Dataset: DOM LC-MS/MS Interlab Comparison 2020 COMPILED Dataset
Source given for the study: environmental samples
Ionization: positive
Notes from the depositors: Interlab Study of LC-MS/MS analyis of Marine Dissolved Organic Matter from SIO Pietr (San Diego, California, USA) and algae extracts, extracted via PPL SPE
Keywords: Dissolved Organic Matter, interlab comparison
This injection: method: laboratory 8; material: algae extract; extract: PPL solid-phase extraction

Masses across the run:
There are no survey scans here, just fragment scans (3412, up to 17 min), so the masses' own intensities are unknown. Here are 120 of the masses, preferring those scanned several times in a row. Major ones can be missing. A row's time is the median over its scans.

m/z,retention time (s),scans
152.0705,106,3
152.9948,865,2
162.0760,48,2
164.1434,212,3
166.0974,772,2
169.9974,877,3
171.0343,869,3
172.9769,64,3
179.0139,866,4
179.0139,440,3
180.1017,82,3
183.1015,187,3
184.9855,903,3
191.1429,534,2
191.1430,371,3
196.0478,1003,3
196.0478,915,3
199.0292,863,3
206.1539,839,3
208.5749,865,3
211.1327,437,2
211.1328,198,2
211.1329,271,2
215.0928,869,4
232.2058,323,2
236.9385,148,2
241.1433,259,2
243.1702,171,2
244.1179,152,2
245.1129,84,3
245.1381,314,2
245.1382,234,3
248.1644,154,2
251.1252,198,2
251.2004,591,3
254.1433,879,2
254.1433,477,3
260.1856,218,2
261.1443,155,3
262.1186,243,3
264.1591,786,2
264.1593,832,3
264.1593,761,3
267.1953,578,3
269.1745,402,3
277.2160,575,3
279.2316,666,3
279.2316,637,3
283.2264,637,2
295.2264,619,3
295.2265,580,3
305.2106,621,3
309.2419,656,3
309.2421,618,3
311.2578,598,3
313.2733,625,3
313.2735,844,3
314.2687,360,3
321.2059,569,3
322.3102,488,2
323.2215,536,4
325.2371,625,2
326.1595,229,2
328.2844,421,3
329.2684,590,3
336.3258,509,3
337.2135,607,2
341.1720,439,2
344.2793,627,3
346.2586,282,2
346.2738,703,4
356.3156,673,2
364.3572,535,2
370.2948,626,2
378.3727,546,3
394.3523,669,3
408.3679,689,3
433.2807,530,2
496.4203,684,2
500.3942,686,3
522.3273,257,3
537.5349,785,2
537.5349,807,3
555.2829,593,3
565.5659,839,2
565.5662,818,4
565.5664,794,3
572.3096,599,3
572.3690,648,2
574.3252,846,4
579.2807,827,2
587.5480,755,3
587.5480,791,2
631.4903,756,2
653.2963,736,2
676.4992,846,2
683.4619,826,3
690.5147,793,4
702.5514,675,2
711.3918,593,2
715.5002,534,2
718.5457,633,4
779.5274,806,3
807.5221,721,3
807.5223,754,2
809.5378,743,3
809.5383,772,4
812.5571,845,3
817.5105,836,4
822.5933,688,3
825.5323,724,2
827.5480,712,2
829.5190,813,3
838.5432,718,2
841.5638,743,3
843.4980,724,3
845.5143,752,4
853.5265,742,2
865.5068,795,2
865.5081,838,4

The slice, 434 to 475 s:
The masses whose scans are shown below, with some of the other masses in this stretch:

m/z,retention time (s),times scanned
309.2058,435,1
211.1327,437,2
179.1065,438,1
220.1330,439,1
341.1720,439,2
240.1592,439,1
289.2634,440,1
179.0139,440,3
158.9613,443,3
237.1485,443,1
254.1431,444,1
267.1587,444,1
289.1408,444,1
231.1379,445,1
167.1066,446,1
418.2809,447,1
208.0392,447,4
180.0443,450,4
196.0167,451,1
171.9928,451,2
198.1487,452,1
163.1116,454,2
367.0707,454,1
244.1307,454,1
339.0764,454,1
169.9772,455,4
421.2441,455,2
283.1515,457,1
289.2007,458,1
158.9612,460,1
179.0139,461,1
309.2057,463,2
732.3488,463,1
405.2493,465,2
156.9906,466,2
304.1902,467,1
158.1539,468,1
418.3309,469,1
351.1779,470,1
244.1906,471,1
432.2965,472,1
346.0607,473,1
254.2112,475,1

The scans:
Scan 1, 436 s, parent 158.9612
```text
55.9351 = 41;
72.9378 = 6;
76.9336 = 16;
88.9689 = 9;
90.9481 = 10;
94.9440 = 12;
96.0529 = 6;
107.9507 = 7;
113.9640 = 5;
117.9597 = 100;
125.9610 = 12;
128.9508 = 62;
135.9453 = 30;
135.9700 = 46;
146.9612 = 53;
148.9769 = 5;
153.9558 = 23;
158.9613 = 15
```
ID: Likely inorganic or metal-containing ion.

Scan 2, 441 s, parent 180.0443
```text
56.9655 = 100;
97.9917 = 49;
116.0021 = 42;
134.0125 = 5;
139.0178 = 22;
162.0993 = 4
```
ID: Reads as calcium adduct ion (CaC6H10N3O+).

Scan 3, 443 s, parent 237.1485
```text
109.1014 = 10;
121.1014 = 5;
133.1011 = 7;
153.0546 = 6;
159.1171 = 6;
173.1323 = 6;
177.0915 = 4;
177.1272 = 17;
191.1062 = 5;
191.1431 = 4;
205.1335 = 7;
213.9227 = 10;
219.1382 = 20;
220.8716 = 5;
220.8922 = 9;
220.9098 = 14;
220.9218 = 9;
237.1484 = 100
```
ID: Composition C14H21O3+; not identified further.
Peak assignments: 237.1484 C14H21O3+ (precursor); 219.1382 C14H19O2+ (loss of H2O); 191.1431 C13H19O+ (loss of CH2O2); 191.1062 C12H15O2+ (loss of C2H6O); 177.1272 C12H17O+ (loss of C2H4O2); 177.0915 C11H13O2+ (loss of C3H8O); 173.1323 C13H17+ (loss of CH2O2 + H2O); 159.1171 C12H15+ (loss of C2H6O3); 153.0546 C8H9O3+ (loss of C6H12); 133.1011 C10H13+; 121.1014 C9H13+; 109.1014 C8H13+

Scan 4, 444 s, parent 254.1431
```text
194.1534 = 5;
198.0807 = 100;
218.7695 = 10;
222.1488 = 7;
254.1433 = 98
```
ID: Best structure, with high confidence: Irgarol, CSc1nc(NC2CC2)nc(NC(C)(C)C)n1 (C11H19N5S, [M+H]+). Class: Triazines.
Candidates for C11H19N5S [M+H]+, with the chance of each: Irgarol, CSc1nc(NC2CC2)nc(NC(C)(C)C)n1, p=90%; not listed, p=10%
Peak assignments: 254.1433 C11H20N5S+ (precursor); 198.0807 C7H12N5S+ from *Nc1nc(NC2CC2)nc(SC)n1

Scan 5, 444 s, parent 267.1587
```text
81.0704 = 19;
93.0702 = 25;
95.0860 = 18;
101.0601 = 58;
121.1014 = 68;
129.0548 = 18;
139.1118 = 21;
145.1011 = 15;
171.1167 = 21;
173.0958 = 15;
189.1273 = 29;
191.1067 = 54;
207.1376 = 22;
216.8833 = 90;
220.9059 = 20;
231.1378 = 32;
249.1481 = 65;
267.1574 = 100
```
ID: Neutral losses: H2O to 249.1481, 2 H2O to 231.1378, C2H4O2 to 207.1376, C6H10O4 to 121.1014. Fragments with one fitting formula: 145.1011 C11H13+, 139.1118 C9H15O+, 129.0548 C6H9O3+, 121.1014 C9H13+, 101.0601 C5H9O2+, 95.0860 C7H11+, 93.0702 C7H9+, 81.0704 C6H9+. No confident formula. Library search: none.

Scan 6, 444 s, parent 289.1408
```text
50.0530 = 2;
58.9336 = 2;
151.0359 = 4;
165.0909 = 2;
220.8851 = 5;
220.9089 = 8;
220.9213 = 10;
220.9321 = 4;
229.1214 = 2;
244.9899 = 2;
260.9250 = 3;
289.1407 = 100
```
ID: Composition C15H22NaO4+; not identified further. Another ion of the same compound would help confirm this.

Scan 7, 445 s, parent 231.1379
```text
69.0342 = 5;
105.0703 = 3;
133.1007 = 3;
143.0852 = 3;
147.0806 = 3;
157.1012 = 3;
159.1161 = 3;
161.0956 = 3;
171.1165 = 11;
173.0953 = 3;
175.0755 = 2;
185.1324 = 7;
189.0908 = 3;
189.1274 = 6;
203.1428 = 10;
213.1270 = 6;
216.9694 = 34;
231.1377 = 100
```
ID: Composition C15H19O2+; not identified further.
Peak assignments: 231.1377 C15H19O2+ (precursor); 213.1270 C15H17O+ (loss of H2O); 203.1428 C14H19O+ (loss of CO); 189.1274 C13H17O+ (loss of C2H2O); 189.0908 C12H13O2+ (loss of C3H6); 185.1324 C14H17+ (loss of CH2O2); 175.0755 C11H11O2+ (loss of C4H8); 171.1165 C13H15+ (loss of C2H4O2); 161.0956 C11H13O+ (loss of C4H6O); 159.1161 C12H15+ (loss of C3H4O2); 157.1012 C12H13+ (loss of C3H6O2); 147.0806 C10H11O+ (loss of C5H8O); 143.0852 C11H11+ (loss of C4H8O2); 133.1007 C10H13+ (loss of C5H6O2); 105.0703 C8H9+; 69.0342 C4H5O+

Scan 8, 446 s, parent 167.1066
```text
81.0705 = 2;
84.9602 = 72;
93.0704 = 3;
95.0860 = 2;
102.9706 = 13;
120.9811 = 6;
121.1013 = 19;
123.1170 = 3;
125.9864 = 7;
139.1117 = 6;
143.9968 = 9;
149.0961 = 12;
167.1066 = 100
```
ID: Tentative composition C10H15O2+.

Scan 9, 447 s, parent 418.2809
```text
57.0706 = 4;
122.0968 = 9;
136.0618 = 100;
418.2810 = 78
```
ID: C22H36N5O3+; most likely C22H35N5O3 as [M+H]+. No structure assigned. Class: Imidazopyrimidines.
Candidates for C22H35N5O3 [M+H]+, with the chance of each: O=C(O)CCCCCCCCCCCCCCCC(=O)Nc1ncnc2nc[nH]c12 (in silico), p=15%; CCCCCCCCCCCC(=O)Nc1ncnc2c1ncn2C1CCC(CO)O1, p=5%; not listed, p=80%
Peak assignments: 418.2810 C22H36N5O3+ (precursor); 136.0618 C5H6N5+; 122.0968 C8H12N+

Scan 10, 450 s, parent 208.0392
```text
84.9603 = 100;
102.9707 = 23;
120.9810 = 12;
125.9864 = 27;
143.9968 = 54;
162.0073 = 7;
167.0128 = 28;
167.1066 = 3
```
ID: Reads as calcium adduct ion (CaC7H10N3O2+).

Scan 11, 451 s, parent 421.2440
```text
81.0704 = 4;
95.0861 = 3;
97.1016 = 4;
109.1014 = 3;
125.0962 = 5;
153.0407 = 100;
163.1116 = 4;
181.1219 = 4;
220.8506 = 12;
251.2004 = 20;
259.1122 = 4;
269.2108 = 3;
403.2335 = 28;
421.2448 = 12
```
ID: C21H33N4O5+; most likely C21H32N4O5 as [M+H]+. No structure assigned.
Peak assignments: 421.2448 C21H33N4O5+ (precursor); 403.2335 C21H31N4O4+ (loss of H2O); 251.2004 C16H27O2+; 181.1219 C11H17O2+; 153.0407 C5H5N4O2+; 125.0962 C8H13O+; 81.0704 C6H9+

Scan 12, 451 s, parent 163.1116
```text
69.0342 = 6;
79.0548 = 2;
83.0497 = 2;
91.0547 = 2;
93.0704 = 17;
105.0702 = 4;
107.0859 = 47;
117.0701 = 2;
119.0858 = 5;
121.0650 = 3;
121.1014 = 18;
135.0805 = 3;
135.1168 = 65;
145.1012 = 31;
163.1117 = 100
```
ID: Composition C11H15O+; not identified further.
Peak assignments: 163.1117 C11H15O+ (precursor); 145.1012 C11H13+ (loss of H2O); 135.1168 C10H15+ (loss of CO); 135.0805 C9H11O+ (loss of C2H4); 121.1014 C9H13+ (loss of C2H2O); 121.0650 C8H9O+ (loss of C3H6); 119.0858 C9H11+ (loss of C2H4O); 107.0859 C8H11+ (loss of C3H4O); 105.0702 C8H9+ (loss of C3H6O); 93.0704 C7H9+ (loss of C4H6O); 69.0342 C4H5O+ (loss of C7H10)

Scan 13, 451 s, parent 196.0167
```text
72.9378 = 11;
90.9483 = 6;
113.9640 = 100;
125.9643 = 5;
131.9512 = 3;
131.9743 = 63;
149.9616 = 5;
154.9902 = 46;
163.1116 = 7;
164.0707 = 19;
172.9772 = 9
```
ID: Likely inorganic or metal-containing ion.

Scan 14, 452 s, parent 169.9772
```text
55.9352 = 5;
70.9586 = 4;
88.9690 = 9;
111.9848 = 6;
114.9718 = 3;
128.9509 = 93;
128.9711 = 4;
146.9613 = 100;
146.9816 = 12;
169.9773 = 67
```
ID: Likely inorganic or metal-containing ion.

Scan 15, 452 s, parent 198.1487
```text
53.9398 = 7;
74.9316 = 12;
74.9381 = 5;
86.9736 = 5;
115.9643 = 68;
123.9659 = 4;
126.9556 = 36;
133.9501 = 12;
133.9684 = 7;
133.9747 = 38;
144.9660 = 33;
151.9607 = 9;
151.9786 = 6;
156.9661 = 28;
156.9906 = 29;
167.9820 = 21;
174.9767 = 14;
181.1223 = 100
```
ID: Composition C11H20NO2+; not identified further. Some main peaks are unassigned, so the spectrum may be mixed.

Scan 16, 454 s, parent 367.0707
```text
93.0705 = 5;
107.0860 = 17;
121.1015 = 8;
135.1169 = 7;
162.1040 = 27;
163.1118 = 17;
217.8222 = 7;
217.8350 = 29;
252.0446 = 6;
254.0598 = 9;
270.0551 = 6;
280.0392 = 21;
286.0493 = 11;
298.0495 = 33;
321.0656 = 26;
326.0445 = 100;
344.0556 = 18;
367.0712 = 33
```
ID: Reads as iron adduct ion (FeC15H21NO6+).

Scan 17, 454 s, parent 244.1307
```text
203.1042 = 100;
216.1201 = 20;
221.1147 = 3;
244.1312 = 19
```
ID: Tentative composition C13H19NNaO2+. Another ion of the same compound would help confirm this.
Peak assignments: 244.1312 C13H19NNaO2+ (precursor); 203.1042 C11H16NaO2+ (loss of C2H3N)

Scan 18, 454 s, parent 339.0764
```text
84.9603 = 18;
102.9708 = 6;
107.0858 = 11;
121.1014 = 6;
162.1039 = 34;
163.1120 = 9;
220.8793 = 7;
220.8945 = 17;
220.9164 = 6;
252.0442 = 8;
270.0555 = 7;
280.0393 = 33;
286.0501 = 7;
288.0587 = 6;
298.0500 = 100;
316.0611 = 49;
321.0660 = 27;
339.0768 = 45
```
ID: Neutral losses: H2O to 321.0660. Fragments with one fitting formula: 163.1120 C11H15O+, 121.1014 C9H13+, 107.0858 C8H11+. No confident formula. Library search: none.

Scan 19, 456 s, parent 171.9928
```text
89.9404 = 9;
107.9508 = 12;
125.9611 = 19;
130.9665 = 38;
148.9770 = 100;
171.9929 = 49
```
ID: Likely inorganic or metal-containing ion.

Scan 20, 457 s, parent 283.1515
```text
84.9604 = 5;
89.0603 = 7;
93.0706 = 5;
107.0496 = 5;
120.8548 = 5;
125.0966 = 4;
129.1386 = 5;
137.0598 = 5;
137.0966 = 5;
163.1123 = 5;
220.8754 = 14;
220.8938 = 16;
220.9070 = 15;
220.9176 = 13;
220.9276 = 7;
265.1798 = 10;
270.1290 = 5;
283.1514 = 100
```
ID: Tentative composition C13H24NaO5+. Another ion of the same compound would help confirm this.

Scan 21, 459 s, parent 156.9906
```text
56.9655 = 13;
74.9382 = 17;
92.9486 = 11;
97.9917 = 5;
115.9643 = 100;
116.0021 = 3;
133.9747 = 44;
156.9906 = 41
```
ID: Likely inorganic or metal-containing ion.

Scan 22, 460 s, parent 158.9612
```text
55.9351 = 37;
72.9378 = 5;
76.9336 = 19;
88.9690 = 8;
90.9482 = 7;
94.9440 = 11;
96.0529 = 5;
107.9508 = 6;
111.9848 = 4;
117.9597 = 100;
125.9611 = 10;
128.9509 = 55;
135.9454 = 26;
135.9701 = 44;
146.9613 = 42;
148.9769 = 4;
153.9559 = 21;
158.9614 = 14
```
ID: Likely inorganic or metal-containing ion.

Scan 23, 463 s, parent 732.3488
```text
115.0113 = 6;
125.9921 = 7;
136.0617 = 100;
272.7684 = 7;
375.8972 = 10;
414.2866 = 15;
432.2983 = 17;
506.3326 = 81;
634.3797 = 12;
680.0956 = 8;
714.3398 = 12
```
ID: C36H49F3N7O4S+ fits the precursor's mass; [M+H]+ of C36H48F3N7O4S. Structure not assigned.
Peak assignments: 714.3398 C36H47F3N7O3S+ (loss of H2O); 634.3797 C36H48F2N6O2+•; 136.0617 C5H6N5+

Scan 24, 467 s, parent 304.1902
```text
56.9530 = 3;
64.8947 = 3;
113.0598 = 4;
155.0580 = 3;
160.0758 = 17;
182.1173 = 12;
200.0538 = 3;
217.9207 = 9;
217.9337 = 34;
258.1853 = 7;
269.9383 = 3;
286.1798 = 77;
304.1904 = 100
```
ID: Tentative composition C18H26NO3+.
Peak assignments: 304.1904 C18H26NO3+ (precursor); 286.1798 C18H24NO2+ (loss of H2O); 258.1853 C17H24NO+ (loss of CH2O2); 182.1173 C10H16NO2+; 160.0758 C10H10NO+; 113.0598 C6H9O2+

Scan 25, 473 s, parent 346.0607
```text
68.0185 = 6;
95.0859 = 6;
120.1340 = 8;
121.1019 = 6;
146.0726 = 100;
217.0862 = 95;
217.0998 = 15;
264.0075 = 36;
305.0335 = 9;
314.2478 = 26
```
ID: Fragments with one fitting formula: 121.1019 C9H13+, 95.0859 C7H11+. No confident formula. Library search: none.

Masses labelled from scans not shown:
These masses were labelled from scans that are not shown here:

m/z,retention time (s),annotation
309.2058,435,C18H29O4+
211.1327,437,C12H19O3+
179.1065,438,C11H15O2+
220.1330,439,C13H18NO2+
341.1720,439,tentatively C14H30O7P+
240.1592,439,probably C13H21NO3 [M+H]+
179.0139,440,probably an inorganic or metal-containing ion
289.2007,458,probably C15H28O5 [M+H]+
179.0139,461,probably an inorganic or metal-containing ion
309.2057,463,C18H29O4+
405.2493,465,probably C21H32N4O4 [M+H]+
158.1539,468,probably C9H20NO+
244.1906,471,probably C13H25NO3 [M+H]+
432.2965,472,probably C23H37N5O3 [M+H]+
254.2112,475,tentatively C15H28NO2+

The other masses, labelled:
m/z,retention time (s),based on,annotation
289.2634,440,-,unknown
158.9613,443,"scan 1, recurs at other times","probably an inorganic or metal-containing ion (perhaps background, or a peak's tail)"
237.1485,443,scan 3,C14H21O3+
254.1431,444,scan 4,"Irgarol, C11H19N5S [M+H]+"
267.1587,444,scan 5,unknown
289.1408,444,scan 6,probably C15H22NaO4+
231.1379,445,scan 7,C15H19O2+
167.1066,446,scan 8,tentatively C10H15O2+
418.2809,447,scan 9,probably C22H35N5O3 [M+H]+
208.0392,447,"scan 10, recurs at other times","probably a calcium adduct ion (perhaps background, or a peak's tail)"
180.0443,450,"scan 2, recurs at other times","probably a calcium adduct ion (perhaps background, or a peak's tail)"
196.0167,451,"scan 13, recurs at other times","probably an inorganic or metal-containing ion (perhaps background, or a peak's tail)"
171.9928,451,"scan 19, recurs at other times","probably an inorganic or metal-containing ion (perhaps background, or a peak's tail)"
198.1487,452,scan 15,probably C11H20NO2+ (the spectrum may be mixed)
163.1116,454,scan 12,C11H15O+
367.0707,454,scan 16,probably an iron adduct ion
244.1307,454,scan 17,tentatively C13H19NNaO2+
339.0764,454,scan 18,unknown
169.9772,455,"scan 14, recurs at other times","probably an inorganic or metal-containing ion (perhaps background, or a peak's tail)"
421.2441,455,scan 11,probably C21H32N4O5 [M+H]+
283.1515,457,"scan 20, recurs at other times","tentatively C13H24NaO5+ (perhaps background, or a peak's tail)"
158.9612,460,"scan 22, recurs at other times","probably an inorganic or metal-containing ion (perhaps background, or a peak's tail)"
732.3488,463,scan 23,probably C36H48F3N7O4S [M+H]+
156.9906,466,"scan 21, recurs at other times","probably an inorganic or metal-containing ion (perhaps background, or a peak's tail)"
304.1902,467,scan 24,tentatively C18H26NO3+
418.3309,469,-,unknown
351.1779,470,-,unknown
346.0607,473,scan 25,unknown